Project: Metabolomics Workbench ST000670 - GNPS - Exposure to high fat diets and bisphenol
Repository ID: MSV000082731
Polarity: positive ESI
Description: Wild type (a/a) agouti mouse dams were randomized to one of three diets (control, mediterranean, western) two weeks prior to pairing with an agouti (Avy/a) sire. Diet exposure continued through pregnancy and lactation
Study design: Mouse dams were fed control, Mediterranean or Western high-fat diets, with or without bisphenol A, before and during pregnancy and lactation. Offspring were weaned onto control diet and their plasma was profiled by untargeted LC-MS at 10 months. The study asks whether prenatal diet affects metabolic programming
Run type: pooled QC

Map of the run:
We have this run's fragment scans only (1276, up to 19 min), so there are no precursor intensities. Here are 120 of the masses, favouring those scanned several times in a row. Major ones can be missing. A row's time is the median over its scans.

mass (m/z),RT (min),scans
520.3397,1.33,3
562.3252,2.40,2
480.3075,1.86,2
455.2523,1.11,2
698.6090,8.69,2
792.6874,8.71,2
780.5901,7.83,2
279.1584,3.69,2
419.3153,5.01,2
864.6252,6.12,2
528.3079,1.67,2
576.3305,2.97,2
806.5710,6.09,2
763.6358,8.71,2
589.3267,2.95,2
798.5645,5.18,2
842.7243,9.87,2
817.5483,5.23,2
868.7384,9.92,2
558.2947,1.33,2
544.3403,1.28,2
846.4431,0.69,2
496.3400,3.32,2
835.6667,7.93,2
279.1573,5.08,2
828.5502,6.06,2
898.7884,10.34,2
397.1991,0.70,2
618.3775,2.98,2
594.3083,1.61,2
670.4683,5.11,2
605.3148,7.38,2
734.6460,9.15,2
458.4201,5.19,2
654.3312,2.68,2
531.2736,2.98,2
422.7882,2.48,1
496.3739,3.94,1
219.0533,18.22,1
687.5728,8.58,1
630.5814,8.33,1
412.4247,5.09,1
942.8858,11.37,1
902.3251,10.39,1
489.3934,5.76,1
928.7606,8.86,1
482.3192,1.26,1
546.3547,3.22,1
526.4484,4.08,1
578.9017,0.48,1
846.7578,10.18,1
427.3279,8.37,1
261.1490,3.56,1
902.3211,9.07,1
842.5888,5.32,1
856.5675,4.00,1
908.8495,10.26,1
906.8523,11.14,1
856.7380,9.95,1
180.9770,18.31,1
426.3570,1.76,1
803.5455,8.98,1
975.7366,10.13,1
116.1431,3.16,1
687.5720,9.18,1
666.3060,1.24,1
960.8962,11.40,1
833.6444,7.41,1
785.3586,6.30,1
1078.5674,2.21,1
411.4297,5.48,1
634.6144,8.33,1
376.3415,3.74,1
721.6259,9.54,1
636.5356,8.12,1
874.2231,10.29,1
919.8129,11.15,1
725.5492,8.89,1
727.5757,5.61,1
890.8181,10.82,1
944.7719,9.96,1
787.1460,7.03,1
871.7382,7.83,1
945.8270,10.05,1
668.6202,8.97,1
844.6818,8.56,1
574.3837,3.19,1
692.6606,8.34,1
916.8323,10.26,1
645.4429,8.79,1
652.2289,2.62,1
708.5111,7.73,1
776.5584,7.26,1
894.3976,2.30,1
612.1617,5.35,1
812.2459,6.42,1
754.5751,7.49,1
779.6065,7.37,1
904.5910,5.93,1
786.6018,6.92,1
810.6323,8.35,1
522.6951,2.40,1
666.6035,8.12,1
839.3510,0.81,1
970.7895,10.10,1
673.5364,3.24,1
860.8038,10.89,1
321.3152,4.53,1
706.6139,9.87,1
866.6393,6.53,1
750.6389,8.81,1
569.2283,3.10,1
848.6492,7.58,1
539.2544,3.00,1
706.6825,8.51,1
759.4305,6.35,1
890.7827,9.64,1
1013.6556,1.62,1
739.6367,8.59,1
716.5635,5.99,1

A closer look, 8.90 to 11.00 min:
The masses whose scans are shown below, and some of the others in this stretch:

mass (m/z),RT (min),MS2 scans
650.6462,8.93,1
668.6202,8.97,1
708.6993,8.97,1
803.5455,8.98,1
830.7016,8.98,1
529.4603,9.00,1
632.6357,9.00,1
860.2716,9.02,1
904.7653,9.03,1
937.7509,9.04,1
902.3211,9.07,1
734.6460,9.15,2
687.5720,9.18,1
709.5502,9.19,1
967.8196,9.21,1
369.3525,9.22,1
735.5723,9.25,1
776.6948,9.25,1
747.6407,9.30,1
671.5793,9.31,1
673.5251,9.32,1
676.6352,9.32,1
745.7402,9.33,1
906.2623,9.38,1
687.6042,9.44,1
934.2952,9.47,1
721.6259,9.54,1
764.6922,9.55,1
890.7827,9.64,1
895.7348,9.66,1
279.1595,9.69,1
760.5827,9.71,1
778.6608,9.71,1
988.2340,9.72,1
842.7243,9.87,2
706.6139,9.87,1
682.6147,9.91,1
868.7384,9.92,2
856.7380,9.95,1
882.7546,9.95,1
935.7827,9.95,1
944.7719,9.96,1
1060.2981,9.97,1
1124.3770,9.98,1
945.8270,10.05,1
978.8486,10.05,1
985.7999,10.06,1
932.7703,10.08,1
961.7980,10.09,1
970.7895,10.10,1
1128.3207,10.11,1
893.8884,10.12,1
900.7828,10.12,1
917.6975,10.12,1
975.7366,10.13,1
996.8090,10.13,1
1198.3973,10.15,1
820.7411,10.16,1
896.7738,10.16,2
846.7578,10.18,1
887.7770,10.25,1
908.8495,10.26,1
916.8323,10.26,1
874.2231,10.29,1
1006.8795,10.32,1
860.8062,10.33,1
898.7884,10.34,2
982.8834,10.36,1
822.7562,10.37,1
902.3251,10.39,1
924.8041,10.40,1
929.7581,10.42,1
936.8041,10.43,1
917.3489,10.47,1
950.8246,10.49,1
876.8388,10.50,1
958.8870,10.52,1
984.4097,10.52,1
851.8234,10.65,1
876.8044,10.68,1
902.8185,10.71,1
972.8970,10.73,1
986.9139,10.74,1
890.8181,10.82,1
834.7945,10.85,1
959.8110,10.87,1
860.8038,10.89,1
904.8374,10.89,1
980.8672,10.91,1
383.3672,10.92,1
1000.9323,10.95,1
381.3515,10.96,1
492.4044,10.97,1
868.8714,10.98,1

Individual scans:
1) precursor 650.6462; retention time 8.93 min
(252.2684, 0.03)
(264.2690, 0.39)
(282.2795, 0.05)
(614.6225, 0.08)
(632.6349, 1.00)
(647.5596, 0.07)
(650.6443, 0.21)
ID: The fragments point to ceramide: Cer 18:1;O2/24:0, C42H83NO3, [M+H]+.
Assigned peaks: 264.2690 C18H34N+; 282.2795 C18H36NO+; 614.6225 C42H80NO+; 632.6349 C42H82NO2+; 650.6443 C42H84NO3+ (precursor)

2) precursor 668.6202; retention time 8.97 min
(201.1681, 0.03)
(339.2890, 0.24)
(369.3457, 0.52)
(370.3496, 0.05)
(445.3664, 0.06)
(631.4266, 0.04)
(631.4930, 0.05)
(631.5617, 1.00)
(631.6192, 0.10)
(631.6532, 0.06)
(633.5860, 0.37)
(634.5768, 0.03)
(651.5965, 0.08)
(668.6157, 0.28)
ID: Ion formula C41H82NO5+; adduct and structure open.

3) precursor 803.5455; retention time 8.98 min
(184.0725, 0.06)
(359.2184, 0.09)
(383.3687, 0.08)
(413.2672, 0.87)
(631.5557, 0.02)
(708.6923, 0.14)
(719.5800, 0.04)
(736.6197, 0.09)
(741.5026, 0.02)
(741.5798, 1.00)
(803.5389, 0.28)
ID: Ion formula probably C48H76NaO8+. A better scan would help confirm this.

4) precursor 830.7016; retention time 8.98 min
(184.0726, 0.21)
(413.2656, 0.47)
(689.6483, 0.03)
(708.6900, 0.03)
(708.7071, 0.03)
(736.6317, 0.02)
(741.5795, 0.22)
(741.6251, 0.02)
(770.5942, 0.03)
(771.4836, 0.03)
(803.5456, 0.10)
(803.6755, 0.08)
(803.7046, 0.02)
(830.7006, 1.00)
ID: A weak lead: PC O-40:1, C48H96NO7P, [M+H]+. Estimated probability 0.58.
Assigned peaks: 184.0726 C5H15NO4P+; 413.2656 C19H42O7P+; 689.6483 C45H85O4+; 708.6900 C45H90NO4+; 736.6317 C45H87NO4P+; 830.7006 C48H97NO7P+ (precursor)

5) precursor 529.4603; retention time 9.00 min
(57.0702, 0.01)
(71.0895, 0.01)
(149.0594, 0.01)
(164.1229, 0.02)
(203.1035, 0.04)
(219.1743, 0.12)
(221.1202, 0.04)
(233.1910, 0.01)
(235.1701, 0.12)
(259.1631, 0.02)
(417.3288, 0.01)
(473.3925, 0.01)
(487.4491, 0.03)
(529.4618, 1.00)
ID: Ion formula probably C35H61O3+. Estimated probability 0.66.
Chance of each structure for C35H60O3 [M+H]+: 12% CCCCCCCCCCCCCCCCCCOC(=O)C=Cc1cc(C(C)(C)C)c(O)c(C(C)(C)C)c1; 88% not listed
Assigned peaks: 57.0702 C4H9+; 149.0594 C9H9O2+; 219.1743 C15H23O+; 233.1910 C16H25O+; 235.1701 C15H23O2+; 487.4491 C33H59O2+; 529.4618 C35H61O3+ (precursor)

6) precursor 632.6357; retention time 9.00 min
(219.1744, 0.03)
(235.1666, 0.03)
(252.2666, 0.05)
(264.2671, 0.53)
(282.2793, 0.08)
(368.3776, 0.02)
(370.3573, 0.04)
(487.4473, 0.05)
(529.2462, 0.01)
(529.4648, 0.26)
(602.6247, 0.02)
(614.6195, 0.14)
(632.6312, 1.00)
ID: Appears at about the same time as scan 1, and the two masses fit one molecule, C42H83NO3, as [M+H]+ there and [M+H-H2O]+ here. The ion is then C42H82NO2+.
Assigned peaks: 219.1744 C15H23O+; 264.2671 C18H34N+; 282.2793 C18H36NO+; 614.6195 C42H80NO+; 632.6312 C42H82NO2+ (precursor)

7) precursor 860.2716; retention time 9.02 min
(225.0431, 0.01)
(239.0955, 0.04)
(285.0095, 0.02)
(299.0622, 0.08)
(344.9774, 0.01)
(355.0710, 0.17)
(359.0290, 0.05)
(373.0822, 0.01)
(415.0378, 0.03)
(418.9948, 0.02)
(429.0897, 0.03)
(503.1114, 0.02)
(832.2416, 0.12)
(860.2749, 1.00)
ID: Likely siloxane background ion. Estimated probability 0.95.

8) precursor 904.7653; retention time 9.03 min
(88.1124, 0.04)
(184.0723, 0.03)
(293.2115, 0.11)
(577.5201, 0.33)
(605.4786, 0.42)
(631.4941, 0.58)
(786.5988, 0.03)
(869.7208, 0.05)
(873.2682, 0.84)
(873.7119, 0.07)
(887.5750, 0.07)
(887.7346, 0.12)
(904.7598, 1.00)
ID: Ion formula C55H102NO8+; adduct and structure open. Estimated probability 1.00. Likely class: Glycerolipids.
Assigned peaks: 293.2115 C18H29O3+; 577.5201 C37H69O4+; 605.4786 C37H65O6+; 631.4941 C39H67O6+; 869.7208 C55H97O7+; 873.7119 C54H97O8+; 887.7346 C55H99O8+; 904.7598 C55H102NO8+ (precursor)

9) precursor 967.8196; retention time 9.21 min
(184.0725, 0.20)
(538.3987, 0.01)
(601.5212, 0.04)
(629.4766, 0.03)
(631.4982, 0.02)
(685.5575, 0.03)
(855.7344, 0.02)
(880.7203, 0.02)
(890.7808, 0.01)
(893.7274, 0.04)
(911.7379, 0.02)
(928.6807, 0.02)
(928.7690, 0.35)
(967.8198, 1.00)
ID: Ion formula probably C57H112N2O7P+. A better scan would help confirm this.

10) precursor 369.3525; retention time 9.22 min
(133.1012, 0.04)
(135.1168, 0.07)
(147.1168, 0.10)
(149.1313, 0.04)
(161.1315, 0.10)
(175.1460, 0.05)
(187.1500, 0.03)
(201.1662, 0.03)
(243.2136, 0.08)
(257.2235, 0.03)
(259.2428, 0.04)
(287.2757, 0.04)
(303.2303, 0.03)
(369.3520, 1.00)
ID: [M+H-H2O]+ of C27H46O; a weak lead is Cholesterol, CC(C)CCCC(C)C1CCC2C3CC=C4CC(O)CCC4(C)C3CCC12C or something close to it. Estimated probability 0.62. Likely class: Steroids and steroid derivatives. A better scan would help confirm this.
Assigned peaks: 133.1012 C10H13+; 135.1168 C10H15+; 147.1168 C11H15+; 161.1315 C12H17+; 259.2428 C19H31+; 287.2757 C21H35+; 369.3520 C27H45+ (precursor)

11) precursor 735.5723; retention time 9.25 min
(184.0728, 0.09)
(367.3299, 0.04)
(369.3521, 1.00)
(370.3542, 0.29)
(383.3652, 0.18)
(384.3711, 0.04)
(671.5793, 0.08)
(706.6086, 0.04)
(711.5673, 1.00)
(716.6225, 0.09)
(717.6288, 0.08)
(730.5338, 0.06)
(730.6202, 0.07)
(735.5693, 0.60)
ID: Ion formula probably C49H76NaO3+.

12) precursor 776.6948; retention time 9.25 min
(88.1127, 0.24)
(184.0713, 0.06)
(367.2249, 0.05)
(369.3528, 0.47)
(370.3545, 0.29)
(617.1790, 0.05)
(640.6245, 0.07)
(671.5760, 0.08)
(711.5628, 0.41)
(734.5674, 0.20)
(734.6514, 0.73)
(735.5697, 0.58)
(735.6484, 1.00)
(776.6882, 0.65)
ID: Precursor loses C3H6 to 734.6514. Fragments with one fitting formula: 88.1127 C5H14N+. No formula scored well. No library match.

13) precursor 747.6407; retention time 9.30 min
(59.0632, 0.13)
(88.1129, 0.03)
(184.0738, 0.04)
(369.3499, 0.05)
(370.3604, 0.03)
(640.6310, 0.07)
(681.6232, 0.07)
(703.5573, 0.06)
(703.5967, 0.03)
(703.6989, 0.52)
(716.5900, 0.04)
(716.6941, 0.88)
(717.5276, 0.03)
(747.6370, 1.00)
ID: Ion formula probably C49H83N2O3+. This ion alone may not settle the call. Much of the strong signal is not assigned to this ion.

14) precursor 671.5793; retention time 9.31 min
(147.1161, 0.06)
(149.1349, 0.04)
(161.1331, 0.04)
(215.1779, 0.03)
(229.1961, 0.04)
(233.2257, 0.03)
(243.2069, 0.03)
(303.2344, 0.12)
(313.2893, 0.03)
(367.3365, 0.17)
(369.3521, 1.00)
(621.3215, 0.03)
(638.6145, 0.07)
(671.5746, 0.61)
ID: Probably CE 20:5, C47H74O2, as [M+H]+. Estimated probability 0.73.
Assigned peaks: 147.1161 C11H15+; 161.1331 C12H17+; 229.1961 C17H25+; 303.2344 C20H31O2+; 367.3365 C27H43+; 369.3521 C27H45+; 671.5746 C47H75O2+ (precursor)

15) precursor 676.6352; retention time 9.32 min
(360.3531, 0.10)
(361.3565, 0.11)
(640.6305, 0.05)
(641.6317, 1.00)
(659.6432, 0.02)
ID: Likely inorganic or metal-containing ion. Estimated probability 0.80.

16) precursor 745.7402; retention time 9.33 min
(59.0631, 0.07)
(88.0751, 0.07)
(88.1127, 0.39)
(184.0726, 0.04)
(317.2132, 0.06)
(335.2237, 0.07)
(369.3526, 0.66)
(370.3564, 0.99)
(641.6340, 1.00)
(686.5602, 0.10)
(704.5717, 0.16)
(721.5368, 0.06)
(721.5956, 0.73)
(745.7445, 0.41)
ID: Fragments with one fitting formula: 88.1127 C5H14N+, 88.0751 C4H10NO+. No formula scored well. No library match.

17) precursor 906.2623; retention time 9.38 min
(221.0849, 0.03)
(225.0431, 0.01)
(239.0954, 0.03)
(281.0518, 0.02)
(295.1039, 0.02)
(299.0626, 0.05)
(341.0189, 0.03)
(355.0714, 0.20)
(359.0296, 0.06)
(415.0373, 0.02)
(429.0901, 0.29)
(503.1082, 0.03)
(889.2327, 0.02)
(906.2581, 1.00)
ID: Likely siloxane background ion. Estimated probability 0.95.

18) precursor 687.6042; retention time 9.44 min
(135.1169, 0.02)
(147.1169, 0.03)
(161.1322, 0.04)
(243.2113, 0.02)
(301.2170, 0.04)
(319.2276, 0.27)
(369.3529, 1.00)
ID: Ranked ion formulas (unconfirmed): C43H79N2O4+ 0.46. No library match.

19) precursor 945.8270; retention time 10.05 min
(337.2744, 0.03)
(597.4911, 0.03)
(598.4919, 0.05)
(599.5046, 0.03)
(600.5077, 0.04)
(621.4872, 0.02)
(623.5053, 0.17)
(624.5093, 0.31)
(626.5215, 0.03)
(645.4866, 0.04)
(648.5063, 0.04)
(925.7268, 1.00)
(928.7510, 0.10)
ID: Ion formula probably C63H109O5+.

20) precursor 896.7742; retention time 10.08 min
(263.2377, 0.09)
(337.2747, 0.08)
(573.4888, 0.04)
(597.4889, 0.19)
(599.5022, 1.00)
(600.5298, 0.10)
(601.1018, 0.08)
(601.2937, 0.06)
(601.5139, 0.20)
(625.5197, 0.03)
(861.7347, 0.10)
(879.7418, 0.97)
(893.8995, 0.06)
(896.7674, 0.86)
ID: Level 3: TG 54:6 | C57H98O6 | [M+NH4]+.
Assigned peaks: 263.2377 C18H31O+; 337.2747 C21H37O3+; 597.4889 C39H65O4+; 599.5022 C39H67O4+; 861.7347 C57H97O5+; 879.7418 C57H99O6+; 896.7674 C57H102NO6+ (precursor)

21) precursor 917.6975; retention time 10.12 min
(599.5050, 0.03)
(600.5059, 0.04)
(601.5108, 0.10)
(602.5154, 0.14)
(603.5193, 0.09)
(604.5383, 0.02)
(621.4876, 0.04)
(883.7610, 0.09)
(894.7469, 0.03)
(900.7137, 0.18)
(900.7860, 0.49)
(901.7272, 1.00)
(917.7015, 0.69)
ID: Comes out with scan 20, and together they fit one molecule, C57H98O6, as [M+NH4]+ there and [M+K]+ here. The ion is then C57H98KO6+.

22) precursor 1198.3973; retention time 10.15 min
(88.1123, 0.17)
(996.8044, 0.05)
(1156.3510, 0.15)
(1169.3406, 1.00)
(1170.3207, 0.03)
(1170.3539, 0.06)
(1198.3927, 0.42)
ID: Precursor loses C3H6 to 1156.3510. Fragments with one fitting formula: 88.1123 C5H14N+. No formula scored well. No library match.

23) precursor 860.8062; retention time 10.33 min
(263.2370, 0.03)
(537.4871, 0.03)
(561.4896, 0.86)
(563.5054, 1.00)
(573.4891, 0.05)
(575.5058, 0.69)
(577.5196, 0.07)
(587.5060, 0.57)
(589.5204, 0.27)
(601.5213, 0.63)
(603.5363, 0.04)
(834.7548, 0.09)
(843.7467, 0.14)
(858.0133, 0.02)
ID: Ion formula probably C55H106NO5+.
Assigned peaks: 561.4896 C36H65O4+; 563.5054 C36H67O4+; 575.5058 C37H67O4+; 577.5196 C37H69O4+; 589.5204 C38H69O4+

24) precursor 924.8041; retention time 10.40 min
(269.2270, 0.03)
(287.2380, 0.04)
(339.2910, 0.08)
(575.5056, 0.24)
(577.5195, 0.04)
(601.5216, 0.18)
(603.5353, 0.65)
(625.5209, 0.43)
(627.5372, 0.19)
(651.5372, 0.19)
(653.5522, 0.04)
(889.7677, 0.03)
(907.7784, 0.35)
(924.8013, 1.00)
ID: [M+NH4]+ of TG 56:6, C59H102O6 (rule-based lipid annotation).
Assigned peaks: 269.2270 C20H29+; 287.2380 C20H31O+; 339.2910 C21H39O3+; 575.5056 C37H67O4+; 577.5195 C37H69O4+; 601.5216 C39H69O4+; 603.5353 C39H71O4+; 625.5209 C41H69O4+; 627.5372 C41H71O4+; 651.5372 C43H71O4+; 653.5522 C43H73O4+; 889.7677 C59H101O5+; 907.7784 C59H103O6+; 924.8013 C59H106NO6+ (precursor)

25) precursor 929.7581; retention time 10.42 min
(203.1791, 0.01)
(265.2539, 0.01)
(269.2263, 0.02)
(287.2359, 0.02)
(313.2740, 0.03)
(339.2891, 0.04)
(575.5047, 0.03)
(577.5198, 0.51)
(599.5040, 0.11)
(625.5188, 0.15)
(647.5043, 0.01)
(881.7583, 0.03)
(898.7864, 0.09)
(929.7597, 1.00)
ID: Comes out with scan 24, and the two masses fit one molecule, C59H102O6, as [M+NH4]+ there and [M+Na]+ here. So this ion is probably C59H102NaO6+.
Assigned peaks: 313.2740 C19H37O3+; 929.7597 C59H102NaO6+ (precursor)

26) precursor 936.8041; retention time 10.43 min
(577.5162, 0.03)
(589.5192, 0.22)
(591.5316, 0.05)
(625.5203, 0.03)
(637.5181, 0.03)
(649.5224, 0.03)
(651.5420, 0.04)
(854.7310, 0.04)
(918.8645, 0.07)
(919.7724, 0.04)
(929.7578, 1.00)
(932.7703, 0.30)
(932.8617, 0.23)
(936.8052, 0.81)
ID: [M+NH4]+ of TG 57:7, C60H102O6 (rule-based lipid annotation).
Assigned peaks: 589.5192 C38H69O4+; 591.5316 C38H71O4+; 936.8052 C60H106NO6+ (precursor)

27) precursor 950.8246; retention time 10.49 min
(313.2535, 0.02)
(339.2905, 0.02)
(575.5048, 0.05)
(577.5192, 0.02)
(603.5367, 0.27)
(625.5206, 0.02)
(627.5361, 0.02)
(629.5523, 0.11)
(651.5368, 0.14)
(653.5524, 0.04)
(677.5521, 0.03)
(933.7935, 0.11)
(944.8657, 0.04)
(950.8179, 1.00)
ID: Likely formula C61H104O6 ([M+NH4]+, ion C61H108NO6+). Estimated probability 0.98. Likely class: Glycerolipids.
Assigned peaks: 313.2535 C22H33O+; 339.2905 C21H39O3+; 575.5048 C37H67O4+; 577.5192 C37H69O4+; 603.5367 C39H71O4+; 625.5206 C41H69O4+; 627.5361 C41H71O4+; 629.5523 C41H73O4+; 651.5368 C43H71O4+; 653.5524 C43H73O4+; 677.5521 C45H73O4+; 933.7935 C61H105O6+; 950.8179 C61H108NO6+ (precursor)

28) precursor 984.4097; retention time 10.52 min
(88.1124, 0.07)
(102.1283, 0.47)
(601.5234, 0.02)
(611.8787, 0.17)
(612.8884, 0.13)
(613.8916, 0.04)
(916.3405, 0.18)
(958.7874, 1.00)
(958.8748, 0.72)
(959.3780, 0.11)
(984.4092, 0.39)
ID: Fragments with one fitting formula: 102.1283 C6H16N+, 88.1124 C5H14N+. No formula scored well. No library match.

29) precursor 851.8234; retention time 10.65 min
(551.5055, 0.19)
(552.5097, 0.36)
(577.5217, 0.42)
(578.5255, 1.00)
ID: Ion formula probably C54H108NO5+.

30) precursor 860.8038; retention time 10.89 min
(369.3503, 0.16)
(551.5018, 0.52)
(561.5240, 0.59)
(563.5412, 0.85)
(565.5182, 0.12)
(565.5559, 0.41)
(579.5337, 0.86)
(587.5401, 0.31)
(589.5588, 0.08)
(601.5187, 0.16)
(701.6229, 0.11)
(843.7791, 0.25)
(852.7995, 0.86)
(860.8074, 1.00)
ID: Likely formula C55H102O5 ([M+NH4]+, ion C55H106NO5+). A better scan would help confirm this. Estimated probability 0.86.
Assigned peaks: 369.3503 C27H45+; 551.5018 C35H67O4+; 561.5240 C37H69O3+; 563.5412 C37H71O3+; 565.5182 C36H69O4+; 565.5559 C37H73O3+; 579.5337 C37H71O4+; 587.5401 C39H71O3+; 589.5588 C39H73O3+; 843.7791 C55H103O5+; 860.8074 C55H106NO5+ (precursor)

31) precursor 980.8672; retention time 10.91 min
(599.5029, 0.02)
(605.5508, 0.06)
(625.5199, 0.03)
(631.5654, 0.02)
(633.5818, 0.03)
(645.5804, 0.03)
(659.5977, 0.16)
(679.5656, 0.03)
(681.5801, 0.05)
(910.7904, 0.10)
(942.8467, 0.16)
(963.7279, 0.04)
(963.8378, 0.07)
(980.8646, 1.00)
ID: Ion formula C63H114NO6+; adduct and structure open. Estimated probability 0.99. Likely class: Glycerolipids.
Assigned peaks: 599.5029 C39H67O4+; 605.5508 C39H73O4+; 625.5199 C41H69O4+; 631.5654 C41H75O4+; 633.5818 C41H77O4+; 645.5804 C42H77O4+; 659.5977 C43H79O4+; 679.5656 C45H75O4+; 681.5801 C45H77O4+; 910.7904 C58H104NO6+; 942.8467 C60H112NO6+; 963.8378 C63H111O6+; 980.8646 C63H114NO6+ (precursor)

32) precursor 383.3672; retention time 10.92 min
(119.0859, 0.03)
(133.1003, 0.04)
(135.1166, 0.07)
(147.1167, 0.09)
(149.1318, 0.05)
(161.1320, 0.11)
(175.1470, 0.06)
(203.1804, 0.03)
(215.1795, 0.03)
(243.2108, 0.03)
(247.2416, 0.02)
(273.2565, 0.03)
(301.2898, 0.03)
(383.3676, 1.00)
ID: Ion formula C28H47+; adduct and structure open. Estimated probability 1.00. Likely class: Steroids and steroid derivatives.
Assigned peaks: 119.0859 C9H11+; 133.1003 C10H13+; 135.1166 C10H15+; 147.1167 C11H15+; 149.1318 C11H17+; 161.1320 C12H17+; 175.1470 C13H19+; 203.1804 C15H23+; 215.1795 C16H23+; 243.2108 C18H27+; 247.2416 C18H31+; 273.2565 C20H33+; 301.2898 C22H37+; 383.3676 C28H47+ (precursor)

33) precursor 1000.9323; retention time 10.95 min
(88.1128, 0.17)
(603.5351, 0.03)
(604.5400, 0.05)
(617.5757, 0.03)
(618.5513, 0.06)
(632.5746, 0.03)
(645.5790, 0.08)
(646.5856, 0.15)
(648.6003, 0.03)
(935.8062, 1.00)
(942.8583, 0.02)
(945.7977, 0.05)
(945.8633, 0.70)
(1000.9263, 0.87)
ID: Ion formula probably C64H122NO6+. A better scan would help confirm this.

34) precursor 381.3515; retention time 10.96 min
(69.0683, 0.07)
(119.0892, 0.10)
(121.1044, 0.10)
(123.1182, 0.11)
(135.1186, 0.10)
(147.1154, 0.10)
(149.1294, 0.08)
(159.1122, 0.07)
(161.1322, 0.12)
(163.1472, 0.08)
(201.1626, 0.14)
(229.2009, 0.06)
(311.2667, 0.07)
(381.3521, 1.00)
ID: Ion formula C28H45+; adduct and structure open. A better scan would help confirm this.

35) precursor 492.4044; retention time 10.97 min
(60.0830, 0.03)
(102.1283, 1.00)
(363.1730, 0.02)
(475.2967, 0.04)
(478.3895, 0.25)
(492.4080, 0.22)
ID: Ion formula probably C30H54NO4+. Estimated probability 0.50.
Assigned peaks: 102.1283 C6H16N+; 478.3895 C29H52NO4+; 492.4080 C30H54NO4+ (precursor)

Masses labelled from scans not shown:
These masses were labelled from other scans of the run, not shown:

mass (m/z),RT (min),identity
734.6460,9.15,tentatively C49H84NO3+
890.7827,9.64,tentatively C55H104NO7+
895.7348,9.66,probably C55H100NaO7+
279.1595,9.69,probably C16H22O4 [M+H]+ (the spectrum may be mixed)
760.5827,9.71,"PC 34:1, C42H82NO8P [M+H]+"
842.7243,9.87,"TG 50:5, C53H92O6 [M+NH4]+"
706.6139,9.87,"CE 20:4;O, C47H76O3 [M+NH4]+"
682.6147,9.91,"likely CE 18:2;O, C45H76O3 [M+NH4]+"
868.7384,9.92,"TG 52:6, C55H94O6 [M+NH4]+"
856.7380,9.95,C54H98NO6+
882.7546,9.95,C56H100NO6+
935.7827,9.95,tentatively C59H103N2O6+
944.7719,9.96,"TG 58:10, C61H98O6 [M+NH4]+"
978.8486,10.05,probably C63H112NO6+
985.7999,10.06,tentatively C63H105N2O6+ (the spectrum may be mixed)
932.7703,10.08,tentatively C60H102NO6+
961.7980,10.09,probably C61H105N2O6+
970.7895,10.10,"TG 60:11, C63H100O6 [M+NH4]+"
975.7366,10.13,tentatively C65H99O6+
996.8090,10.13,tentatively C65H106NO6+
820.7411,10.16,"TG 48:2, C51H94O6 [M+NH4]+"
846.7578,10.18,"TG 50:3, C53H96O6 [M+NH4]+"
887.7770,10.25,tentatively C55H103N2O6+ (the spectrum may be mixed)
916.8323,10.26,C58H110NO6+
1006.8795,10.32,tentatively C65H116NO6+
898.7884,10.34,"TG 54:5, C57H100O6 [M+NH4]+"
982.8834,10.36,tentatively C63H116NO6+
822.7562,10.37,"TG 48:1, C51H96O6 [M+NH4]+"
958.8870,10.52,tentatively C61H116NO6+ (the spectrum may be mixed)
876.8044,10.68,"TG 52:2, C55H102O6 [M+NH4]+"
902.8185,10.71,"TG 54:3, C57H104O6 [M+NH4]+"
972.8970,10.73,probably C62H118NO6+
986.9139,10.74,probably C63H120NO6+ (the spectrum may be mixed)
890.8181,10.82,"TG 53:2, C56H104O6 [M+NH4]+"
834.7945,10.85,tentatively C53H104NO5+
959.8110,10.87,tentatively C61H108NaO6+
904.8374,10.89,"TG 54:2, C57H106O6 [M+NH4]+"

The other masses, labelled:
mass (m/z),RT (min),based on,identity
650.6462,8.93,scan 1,"Cer 18:1;O2/24:0, C42H83NO3 [M+H]+"
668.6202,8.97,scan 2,probably C41H82NO5+
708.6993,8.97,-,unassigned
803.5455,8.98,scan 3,tentatively C48H76NaO8+
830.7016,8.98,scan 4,"tentatively PC O-40:1, C48H96NO7P [M+H]+"
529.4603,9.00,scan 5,tentatively C35H61O3+
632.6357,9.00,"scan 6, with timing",probably [M+H-H2O]+ of the molecule that gives 650.6462 (Cer 18:1;O2/24:0)
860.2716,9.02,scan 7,probably a siloxane background ion
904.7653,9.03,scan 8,C55H102NO8+
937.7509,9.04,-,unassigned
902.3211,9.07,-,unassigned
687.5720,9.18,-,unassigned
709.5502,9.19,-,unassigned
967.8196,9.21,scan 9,tentatively C57H112N2O7P+
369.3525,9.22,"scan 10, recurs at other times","tentatively Cholesterol or an isomer, C27H46O [M+H-H2O]+ (perhaps background, or a peak's tail)"
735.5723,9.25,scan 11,tentatively C49H76NaO3+
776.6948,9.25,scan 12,unassigned
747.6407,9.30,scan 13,tentatively C49H83N2O3+ (the spectrum may be mixed)
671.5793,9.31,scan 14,"likely CE 20:5, C47H74O2 [M+H]+"
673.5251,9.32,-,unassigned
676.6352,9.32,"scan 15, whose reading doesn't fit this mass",unassigned
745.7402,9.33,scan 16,unassigned
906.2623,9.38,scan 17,probably a siloxane background ion
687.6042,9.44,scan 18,unassigned
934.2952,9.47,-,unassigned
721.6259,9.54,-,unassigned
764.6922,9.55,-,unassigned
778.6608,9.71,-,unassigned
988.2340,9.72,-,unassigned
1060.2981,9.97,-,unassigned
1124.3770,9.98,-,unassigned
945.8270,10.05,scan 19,tentatively C63H109O5+
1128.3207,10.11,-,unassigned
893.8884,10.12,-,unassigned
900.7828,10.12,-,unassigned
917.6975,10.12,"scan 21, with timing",probably [M+K]+ of the molecule that gives 896.7738 (TG 54:6)
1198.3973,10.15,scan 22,unassigned
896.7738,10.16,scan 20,"TG 54:6, C57H98O6 [M+NH4]+"
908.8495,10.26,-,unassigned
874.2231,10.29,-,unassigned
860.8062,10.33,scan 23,tentatively C55H106NO5+
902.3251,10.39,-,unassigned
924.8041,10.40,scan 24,"TG 56:6, C59H102O6 [M+NH4]+"
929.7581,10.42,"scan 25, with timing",probably [M+Na]+ of the molecule that gives 924.8041 (TG 56:6)
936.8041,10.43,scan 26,"TG 57:7, C60H102O6 [M+NH4]+"
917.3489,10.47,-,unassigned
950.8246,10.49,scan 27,probably C61H104O6 [M+NH4]+
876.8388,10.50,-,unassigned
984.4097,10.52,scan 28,unassigned
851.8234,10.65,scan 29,perhaps an isotope peak of C54H108NO5+
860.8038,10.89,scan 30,probably C55H102O5 [M+NH4]+
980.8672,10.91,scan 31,C63H114NO6+
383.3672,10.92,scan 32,C28H47+
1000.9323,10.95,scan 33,tentatively C64H122NO6+
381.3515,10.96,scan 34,probably C28H45+
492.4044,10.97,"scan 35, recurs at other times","tentatively C30H54NO4+ (perhaps background, or a peak's tail)"
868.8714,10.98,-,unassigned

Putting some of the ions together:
- At 8.93 min, 2 masses probably come from one molecule, Cer 18:1;O2/24:0 (C42H83NO3): 650.6462 [M+H]+ and 632.6357 [M+H-H2O]+.
- At 10.16 min, 2 masses probably come from one molecule, TG 54:6 (C57H98O6): 896.7738 [M+NH4]+ and 917.6975 [M+K]+.
- At 10.40 min, 2 masses probably come from one molecule, TG 56:6 (C59H102O6): 924.8041 [M+NH4]+ and 929.7581 [M+Na]+.